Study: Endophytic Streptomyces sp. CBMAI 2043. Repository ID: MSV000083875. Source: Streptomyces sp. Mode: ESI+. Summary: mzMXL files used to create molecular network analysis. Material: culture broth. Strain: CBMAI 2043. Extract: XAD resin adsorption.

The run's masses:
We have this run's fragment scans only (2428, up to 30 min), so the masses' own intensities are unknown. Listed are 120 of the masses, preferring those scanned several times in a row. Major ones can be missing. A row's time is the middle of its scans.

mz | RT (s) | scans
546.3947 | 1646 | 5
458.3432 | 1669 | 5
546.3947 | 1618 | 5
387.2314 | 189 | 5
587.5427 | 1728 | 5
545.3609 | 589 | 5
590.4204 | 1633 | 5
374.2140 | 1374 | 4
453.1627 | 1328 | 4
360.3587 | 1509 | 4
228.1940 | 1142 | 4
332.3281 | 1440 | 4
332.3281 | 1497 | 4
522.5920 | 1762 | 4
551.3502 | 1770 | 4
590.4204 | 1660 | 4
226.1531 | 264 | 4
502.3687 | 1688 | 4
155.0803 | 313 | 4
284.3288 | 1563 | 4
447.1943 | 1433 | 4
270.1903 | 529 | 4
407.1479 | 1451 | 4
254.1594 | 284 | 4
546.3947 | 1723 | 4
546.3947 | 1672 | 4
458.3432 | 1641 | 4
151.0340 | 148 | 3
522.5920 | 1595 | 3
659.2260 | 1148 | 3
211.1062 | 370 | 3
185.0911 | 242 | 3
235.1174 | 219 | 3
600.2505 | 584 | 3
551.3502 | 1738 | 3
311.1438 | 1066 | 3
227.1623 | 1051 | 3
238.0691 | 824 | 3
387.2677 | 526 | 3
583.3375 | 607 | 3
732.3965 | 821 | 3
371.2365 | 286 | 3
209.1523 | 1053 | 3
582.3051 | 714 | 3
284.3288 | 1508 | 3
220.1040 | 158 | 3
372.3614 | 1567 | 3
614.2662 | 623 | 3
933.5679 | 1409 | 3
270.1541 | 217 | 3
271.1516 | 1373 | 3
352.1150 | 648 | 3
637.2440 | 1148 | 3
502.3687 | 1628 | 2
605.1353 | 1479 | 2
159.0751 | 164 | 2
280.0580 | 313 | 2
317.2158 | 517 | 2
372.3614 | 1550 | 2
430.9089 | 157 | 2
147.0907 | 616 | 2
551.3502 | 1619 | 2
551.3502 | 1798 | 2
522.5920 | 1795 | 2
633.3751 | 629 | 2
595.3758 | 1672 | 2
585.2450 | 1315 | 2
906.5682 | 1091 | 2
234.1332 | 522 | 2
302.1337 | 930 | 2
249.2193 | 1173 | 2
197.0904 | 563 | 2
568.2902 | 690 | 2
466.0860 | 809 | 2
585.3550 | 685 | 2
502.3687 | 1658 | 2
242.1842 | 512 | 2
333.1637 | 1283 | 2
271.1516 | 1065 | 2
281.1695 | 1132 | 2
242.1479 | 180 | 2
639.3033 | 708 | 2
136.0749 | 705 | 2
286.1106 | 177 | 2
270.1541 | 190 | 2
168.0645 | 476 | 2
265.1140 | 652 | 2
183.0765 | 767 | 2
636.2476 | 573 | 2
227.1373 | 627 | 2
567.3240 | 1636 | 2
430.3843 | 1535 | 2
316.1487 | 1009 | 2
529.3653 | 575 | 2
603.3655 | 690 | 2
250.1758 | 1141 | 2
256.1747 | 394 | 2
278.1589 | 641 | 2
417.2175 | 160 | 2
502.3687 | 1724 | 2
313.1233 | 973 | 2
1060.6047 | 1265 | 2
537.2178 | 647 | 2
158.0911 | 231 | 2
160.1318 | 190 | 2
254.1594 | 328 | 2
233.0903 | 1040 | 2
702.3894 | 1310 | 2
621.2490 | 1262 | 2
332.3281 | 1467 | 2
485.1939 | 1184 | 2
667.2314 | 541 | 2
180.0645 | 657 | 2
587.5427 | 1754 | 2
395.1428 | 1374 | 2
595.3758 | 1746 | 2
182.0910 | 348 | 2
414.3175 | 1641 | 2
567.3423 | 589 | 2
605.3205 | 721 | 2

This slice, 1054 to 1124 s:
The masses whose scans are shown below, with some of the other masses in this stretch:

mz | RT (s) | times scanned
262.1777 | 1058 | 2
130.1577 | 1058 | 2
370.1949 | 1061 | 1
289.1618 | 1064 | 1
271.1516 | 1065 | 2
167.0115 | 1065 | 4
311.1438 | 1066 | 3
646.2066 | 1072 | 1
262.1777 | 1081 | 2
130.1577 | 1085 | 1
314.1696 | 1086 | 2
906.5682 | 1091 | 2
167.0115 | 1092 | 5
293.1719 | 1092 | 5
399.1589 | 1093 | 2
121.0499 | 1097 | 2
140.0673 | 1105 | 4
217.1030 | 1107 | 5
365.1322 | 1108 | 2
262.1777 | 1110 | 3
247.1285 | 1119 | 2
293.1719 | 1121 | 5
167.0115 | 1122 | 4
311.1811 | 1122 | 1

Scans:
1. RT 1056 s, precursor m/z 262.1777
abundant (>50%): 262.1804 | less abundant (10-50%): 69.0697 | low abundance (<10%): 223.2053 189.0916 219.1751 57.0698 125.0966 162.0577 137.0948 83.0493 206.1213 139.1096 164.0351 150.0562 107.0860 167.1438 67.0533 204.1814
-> The ion is C16H24NO2+.
Annotated peaks: 262.1804 = precursor | 219.1751 = C15H23O+ loss of HNCO | 189.0916 = C12H13O2+ loss of C4H11N | 167.1438 = C11H19O+ loss of C5H5NO | 125.0966 = C8H13O+ | 107.0860 = C8H11+ | 83.0493 = C5H7O+ | 69.0697 = C5H9+ | 67.0533 = C5H7+ | 57.0698 = C4H9+

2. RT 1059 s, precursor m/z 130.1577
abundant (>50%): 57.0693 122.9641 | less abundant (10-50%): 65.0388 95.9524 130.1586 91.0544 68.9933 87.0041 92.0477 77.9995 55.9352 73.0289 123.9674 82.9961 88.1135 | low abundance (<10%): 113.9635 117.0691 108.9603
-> Best ion formula, uncertain: C8H20N+. Some main peaks are unassigned, so the spectrum may be mixed.

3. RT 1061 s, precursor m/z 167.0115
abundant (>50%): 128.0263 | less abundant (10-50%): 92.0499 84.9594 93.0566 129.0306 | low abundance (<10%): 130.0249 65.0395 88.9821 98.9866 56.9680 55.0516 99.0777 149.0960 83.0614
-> Low-mass fragments fit 92.0499 C6H6N+. No formula scored well. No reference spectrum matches.

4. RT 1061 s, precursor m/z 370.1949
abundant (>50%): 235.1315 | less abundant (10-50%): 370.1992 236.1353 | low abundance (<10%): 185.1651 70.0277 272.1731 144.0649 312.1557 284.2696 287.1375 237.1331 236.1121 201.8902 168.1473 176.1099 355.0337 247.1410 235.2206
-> Best ion formula, uncertain: C20H29NNaO4+. This scan alone may not settle the call.
Annotated peaks: 370.1992 = precursor | 235.1315 = C12H20NaO3+ | 144.0649 = C6H10NO3+

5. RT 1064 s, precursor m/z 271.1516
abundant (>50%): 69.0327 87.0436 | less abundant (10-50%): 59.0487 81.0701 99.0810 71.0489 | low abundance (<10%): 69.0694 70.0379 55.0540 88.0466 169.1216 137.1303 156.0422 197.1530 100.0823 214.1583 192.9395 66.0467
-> The ion is C14H23O5+.
Annotated peaks: 197.1530 = C12H21O2+ loss of C2H2O3 | 169.1216 = C10H17O2+ | 99.0810 = C6H11O+ | 87.0436 = C4H7O2+ | 81.0701 = C6H9+ | 71.0489 = C4H7O+ | 69.0694 = C5H9+ | 69.0327 = C4H5O+ | 59.0487 = C3H7O+ | 55.0540 = C4H7+

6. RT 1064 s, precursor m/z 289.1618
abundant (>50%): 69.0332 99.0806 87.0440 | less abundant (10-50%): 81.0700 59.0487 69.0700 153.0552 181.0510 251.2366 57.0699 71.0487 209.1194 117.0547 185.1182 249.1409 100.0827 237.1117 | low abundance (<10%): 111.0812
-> Likely formula C14H24O6 ([M+H]+, ion C14H25O6+).
Annotated peaks: 237.1117 = C13H17O4+ | 185.1182 = C10H17O3+ | 153.0552 = C8H9O3+ | 117.0547 = C5H9O3+ | 111.0812 = C7H11O+ | 99.0806 = C6H11O+ | 87.0440 = C4H7O2+ | 81.0700 = C6H9+ | 71.0487 = C4H7O+ | 69.0700 = C5H9+ | 69.0332 = C4H5O+ | 59.0487 = C3H7O+ | 57.0699 = C4H9+

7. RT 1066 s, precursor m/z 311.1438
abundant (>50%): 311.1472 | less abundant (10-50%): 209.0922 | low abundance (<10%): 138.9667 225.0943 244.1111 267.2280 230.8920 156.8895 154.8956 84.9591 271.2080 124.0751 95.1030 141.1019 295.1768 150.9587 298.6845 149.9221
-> Appears at about the same time as scan 6, and together they fit one molecule, C14H24O6, as [M+H]+ there and [M+Na]+ here. That would make the ion C14H24NaO6+.

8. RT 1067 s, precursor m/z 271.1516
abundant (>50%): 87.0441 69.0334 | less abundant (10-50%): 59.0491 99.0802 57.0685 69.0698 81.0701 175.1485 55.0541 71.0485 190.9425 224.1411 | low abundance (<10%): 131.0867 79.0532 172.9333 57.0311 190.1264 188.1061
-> Comes out with scan 6, and the two masses fit one molecule, C14H24O6, as [M+H]+ there and [M+H-H2O]+ here. So this ion is probably C14H23O5+.
Annotated peaks: 224.1411 = C13H20O3+• | 175.1485 = C13H19+ loss of CH4O5 | 99.0802 = C6H11O+ | 87.0441 = C4H7O2+ | 81.0701 = C6H9+ | 71.0485 = C4H7O+ | 69.0698 = C5H9+ | 69.0334 = C4H5O+ | 59.0491 = C3H7O+ | 55.0541 = C4H7+

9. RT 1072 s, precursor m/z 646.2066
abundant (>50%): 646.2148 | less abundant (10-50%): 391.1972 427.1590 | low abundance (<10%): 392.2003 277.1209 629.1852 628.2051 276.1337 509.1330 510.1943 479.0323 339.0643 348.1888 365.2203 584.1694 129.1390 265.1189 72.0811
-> Mass differences fit NH3 to 629.1852. Low-mass fragments fit 129.1390 C7H17N2+, 72.0811 C4H10N+. No formula scored well. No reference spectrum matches.

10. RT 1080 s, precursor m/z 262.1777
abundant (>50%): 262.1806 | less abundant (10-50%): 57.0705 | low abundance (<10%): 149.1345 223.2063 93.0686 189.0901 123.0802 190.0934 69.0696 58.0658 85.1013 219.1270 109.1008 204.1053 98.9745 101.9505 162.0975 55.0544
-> The ion is C16H24NO2+.
Annotated peaks: 262.1806 = precursor | 123.0802 = C8H11O+ | 109.1008 = C8H13+ | 85.1013 = C6H13+ | 69.0696 = C5H9+ | 58.0658 = C3H8N+ | 57.0705 = C4H9+ | 55.0544 = C4H7+

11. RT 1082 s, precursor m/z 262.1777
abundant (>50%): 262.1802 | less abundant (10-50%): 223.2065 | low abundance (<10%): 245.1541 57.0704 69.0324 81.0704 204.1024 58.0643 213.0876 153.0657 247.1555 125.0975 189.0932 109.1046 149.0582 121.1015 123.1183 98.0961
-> Best ion formula, uncertain: C16H24NO2+.

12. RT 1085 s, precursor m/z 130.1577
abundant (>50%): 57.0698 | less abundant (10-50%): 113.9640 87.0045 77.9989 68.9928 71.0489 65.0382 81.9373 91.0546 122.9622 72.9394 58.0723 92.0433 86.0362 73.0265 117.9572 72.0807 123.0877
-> Best ion formula, uncertain: C8H20N+. Some main peaks are unassigned, so the spectrum may be mixed.

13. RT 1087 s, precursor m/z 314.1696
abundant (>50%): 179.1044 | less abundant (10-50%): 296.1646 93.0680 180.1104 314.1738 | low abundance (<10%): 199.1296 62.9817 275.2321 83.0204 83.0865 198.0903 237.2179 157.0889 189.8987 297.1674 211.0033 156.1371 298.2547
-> Best ion formula, uncertain: C17H25NNaO3+. This scan alone may not settle the call.
Annotated peaks: 314.1738 = precursor | 199.1296 = C9H20NaO3+ | 179.1044 = C9H16NaO2+ | 83.0865 = C6H11+

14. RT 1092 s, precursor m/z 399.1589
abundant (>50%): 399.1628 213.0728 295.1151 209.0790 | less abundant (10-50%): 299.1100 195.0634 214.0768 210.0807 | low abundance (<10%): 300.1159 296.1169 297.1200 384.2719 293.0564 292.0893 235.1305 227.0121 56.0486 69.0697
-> Likely formula C17H28O9 ([M+Na]+, ion C17H28NaO9+).
Annotated peaks: 399.1628 = precursor | 299.1100 = C12H20NaO7+ | 295.1151 = C13H20NaO6+ | 213.0728 = C8H14NaO5+ | 209.0790 = C9H14NaO4+ | 195.0634 = C8H12NaO4+
Possible structures for C17H28O9 [M+Na]+ (probability): 20% COC(=O)CC(C)OC(=O)CC(C)OC(=O)CC(C)OC(=O)CC(C)O (in silico) | 80% not listed

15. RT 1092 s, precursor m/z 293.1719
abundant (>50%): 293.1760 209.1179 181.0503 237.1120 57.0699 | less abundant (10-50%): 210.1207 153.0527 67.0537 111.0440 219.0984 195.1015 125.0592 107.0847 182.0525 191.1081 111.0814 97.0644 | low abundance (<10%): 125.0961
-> The ion is C17H25O4+. This scan alone may not settle the call.
Annotated peaks: 293.1760 = precursor | 237.1120 = C13H17O4+ loss of C4H8 | 209.1179 = C12H17O3+ loss of C5H8O | 195.1015 = C11H15O3+ loss of C6H10O | 181.0503 = C9H9O4+ | 125.0961 = C8H13O+ | 125.0592 = C7H9O2+ | 111.0814 = C7H11O+ | 111.0440 = C6H7O2+ | 107.0847 = C8H11+ | 97.0644 = C6H9O+ | 67.0537 = C5H7+ | 57.0699 = C4H9+

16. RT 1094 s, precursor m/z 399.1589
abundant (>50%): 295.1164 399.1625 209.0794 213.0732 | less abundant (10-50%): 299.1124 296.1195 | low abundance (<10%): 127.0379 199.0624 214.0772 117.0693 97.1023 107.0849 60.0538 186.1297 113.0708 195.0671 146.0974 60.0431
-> Likely formula C17H28O9 ([M+Na]+, ion C17H28NaO9+).
Annotated peaks: 399.1625 = precursor | 299.1124 = C14H19O7+ | 213.0732 = C8H14NaO5+ | 209.0794 = C9H14NaO4+ | 117.0693 = C9H9+ | 107.0849 = C8H11+
Possible structures for C17H28O9 [M+Na]+ (probability): 20% COC(=O)CC(C)OC(=O)CC(C)OC(=O)CC(C)OC(=O)CC(C)O (in silico) | 80% not listed

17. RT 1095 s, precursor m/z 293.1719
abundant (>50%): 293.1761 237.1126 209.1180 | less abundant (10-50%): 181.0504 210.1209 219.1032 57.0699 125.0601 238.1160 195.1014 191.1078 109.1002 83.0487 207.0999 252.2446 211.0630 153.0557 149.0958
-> The ion is C17H25O4+.
Annotated peaks: 293.1761 = precursor | 237.1126 = C13H17O4+ loss of C4H8 | 209.1180 = C12H17O3+ loss of C5H8O | 195.1014 = C11H15O3+ loss of C6H10O | 191.1078 = C12H15O2+ | 181.0504 = C9H9O4+ | 149.0958 = C10H13O+ | 125.0601 = C7H9O2+ | 83.0487 = C5H7O+ | 57.0699 = C4H9+

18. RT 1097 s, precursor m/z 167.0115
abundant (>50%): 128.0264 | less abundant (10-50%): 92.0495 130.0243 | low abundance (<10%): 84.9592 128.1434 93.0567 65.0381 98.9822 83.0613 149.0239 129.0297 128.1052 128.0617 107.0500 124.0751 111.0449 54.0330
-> Low-mass fragments fit 92.0495 C6H6N+. No formula scored well. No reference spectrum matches.

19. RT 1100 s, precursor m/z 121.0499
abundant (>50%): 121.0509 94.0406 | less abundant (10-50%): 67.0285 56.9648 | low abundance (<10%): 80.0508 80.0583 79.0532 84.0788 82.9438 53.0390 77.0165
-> [M+H]+ of C5H4N4; best candidate, uncertain: Purine, c1ncc2nc[nH]c2n1.
Annotated peaks: 121.0509 = precursor | 94.0406 = C4H4N3+ loss of HCN | 67.0285 = C3H3N2+ loss of C2H2N2
Possible structures for C5H4N4 [M+H]+ (probability): 70% Purine, c1ncc2nc[nH]c2n1 | 3% 2,4,7,8-tetrazabicyclo[4.2.1]nona-1(8),2,4,6(9)-tetraene, C1=NC=Nc2cc1[nH]n2 | 27% not listed

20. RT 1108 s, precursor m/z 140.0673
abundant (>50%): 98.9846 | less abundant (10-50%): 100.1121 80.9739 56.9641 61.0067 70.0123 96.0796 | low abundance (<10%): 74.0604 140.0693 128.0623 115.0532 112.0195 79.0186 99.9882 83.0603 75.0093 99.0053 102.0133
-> Mass differences fit CO2 to 96.0796. Low-mass fragments fit 74.0604 C3H8NO+. No formula scored well. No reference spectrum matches.

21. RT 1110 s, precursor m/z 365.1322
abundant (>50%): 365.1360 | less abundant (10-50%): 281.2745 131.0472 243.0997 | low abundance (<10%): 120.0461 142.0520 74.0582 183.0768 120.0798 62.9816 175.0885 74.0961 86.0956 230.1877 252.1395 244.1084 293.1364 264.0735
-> Low-mass fragments fit 86.0956 C5H12N+, 74.0961 C4H12N+. No formula scored well. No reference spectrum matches.

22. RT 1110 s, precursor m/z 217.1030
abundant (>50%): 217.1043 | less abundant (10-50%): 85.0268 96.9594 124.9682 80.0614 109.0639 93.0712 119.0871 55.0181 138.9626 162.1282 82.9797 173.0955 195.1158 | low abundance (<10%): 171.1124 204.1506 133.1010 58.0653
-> Low-mass fragments fit 133.1010 C10H13+. No formula scored well. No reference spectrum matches.

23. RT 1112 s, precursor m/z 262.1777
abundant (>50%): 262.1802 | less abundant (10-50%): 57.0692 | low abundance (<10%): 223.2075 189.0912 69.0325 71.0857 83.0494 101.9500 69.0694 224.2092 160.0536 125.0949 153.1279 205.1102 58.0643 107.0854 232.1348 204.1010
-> The ion is C16H24NO2+.
Annotated peaks: 262.1802 = precursor | 205.1102 = C12H15NO2+• | 204.1010 = C12H14NO2+ loss of C4H10 | 189.0912 = C12H13O2+ loss of C4H11N | 153.1279 = C10H17O+ | 107.0854 = C8H11+ | 83.0494 = C5H7O+ | 71.0857 = C5H11+ | 69.0694 = C5H9+ | 57.0692 = C4H9+

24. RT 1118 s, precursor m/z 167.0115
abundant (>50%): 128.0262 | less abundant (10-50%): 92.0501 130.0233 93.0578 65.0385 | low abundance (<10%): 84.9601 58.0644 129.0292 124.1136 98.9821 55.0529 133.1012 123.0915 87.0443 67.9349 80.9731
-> No formula scored well. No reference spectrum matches.

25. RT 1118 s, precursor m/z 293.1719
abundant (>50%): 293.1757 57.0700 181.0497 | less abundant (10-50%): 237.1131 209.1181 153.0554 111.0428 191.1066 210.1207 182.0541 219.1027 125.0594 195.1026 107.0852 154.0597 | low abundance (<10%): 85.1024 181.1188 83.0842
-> Likely formula C17H24O4 ([M+H]+, ion C17H25O4+). This scan alone may not settle the call.
Annotated peaks: 293.1757 = precursor | 237.1131 = C13H17O4+ loss of C4H8 | 219.1027 = C13H15O3+ loss of C4H10O | 209.1181 = C12H17O3+ loss of C5H8O | 195.1026 = C11H15O3+ loss of C6H10O | 191.1066 = C12H15O2+ | 181.0497 = C9H9O4+ | 153.0554 = C8H9O3+ | 125.0594 = C7H9O2+ | 107.0852 = C8H11+ | 57.0700 = C4H9+

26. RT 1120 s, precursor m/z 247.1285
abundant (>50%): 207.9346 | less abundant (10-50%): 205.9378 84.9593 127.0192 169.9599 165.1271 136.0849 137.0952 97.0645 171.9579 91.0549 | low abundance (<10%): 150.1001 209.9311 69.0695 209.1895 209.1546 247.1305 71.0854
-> The ion is C13H20NaO3+. Another ion of the same compound would help confirm this. Some main peaks are unassigned, so the spectrum may be mixed.

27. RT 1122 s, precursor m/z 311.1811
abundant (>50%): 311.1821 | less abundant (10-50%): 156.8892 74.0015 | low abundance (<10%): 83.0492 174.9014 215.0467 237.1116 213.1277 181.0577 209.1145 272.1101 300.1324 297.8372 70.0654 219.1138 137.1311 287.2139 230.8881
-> Low-mass fragments fit 83.0492 C5H7O+, 70.0654 C4H8N+. No formula scored well. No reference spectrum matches.

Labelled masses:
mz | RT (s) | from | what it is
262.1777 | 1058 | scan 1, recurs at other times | C16H24NO2+ (perhaps background, or a peak's tail)
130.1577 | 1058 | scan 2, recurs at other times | tentatively C8H20N+ (the spectrum may be mixed) (perhaps background, or a peak's tail)
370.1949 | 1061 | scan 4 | tentatively C20H29NNaO4+
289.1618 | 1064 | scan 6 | probably C14H24O6 [M+H]+
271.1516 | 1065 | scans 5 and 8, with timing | probably [M+H-H2O]+ of the molecule that gives 289.1618 (C14H24O6)
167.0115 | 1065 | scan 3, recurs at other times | unassigned (perhaps background, or a peak's tail)
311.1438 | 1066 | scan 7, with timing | probably [M+Na]+ of the molecule that gives 289.1618 (C14H24O6)
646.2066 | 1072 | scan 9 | unassigned
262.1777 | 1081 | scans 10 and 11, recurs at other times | C16H24NO2+ (perhaps background, or a peak's tail)
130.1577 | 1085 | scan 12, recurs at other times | tentatively C8H20N+ (the spectrum may be mixed) (perhaps background, or a peak's tail)
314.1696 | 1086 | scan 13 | tentatively C17H25NNaO3+
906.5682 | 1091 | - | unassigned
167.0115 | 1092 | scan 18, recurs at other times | unassigned (perhaps background, or a peak's tail)
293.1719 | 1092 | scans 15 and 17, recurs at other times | probably C17H25O4+ (perhaps background, or a peak's tail)
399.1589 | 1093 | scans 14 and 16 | probably C17H28O9 [M+Na]+
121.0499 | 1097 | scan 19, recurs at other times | tentatively Purine, C5H4N4 [M+H]+ (perhaps background, or a peak's tail)
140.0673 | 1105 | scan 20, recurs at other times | unassigned (perhaps background, or a peak's tail)
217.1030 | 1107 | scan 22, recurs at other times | unassigned (perhaps background, or a peak's tail)
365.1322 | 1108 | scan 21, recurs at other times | unassigned (perhaps background, or a peak's tail)
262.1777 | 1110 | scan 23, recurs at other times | C16H24NO2+ (perhaps background, or a peak's tail)
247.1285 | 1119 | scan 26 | probably C13H20NaO3+ (the spectrum may be mixed)
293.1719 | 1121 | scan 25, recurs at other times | probably C17H24O4 [M+H]+ (perhaps background, or a peak's tail)
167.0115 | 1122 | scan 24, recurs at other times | unassigned (perhaps background, or a peak's tail)
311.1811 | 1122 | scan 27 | unassigned

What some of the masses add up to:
- At 1064 s, 3 masses probably come from one molecule, C14H24O6: 289.1618 [M+H]+, 311.1438 [M+Na]+ and 271.1516 [M+H-H2O]+.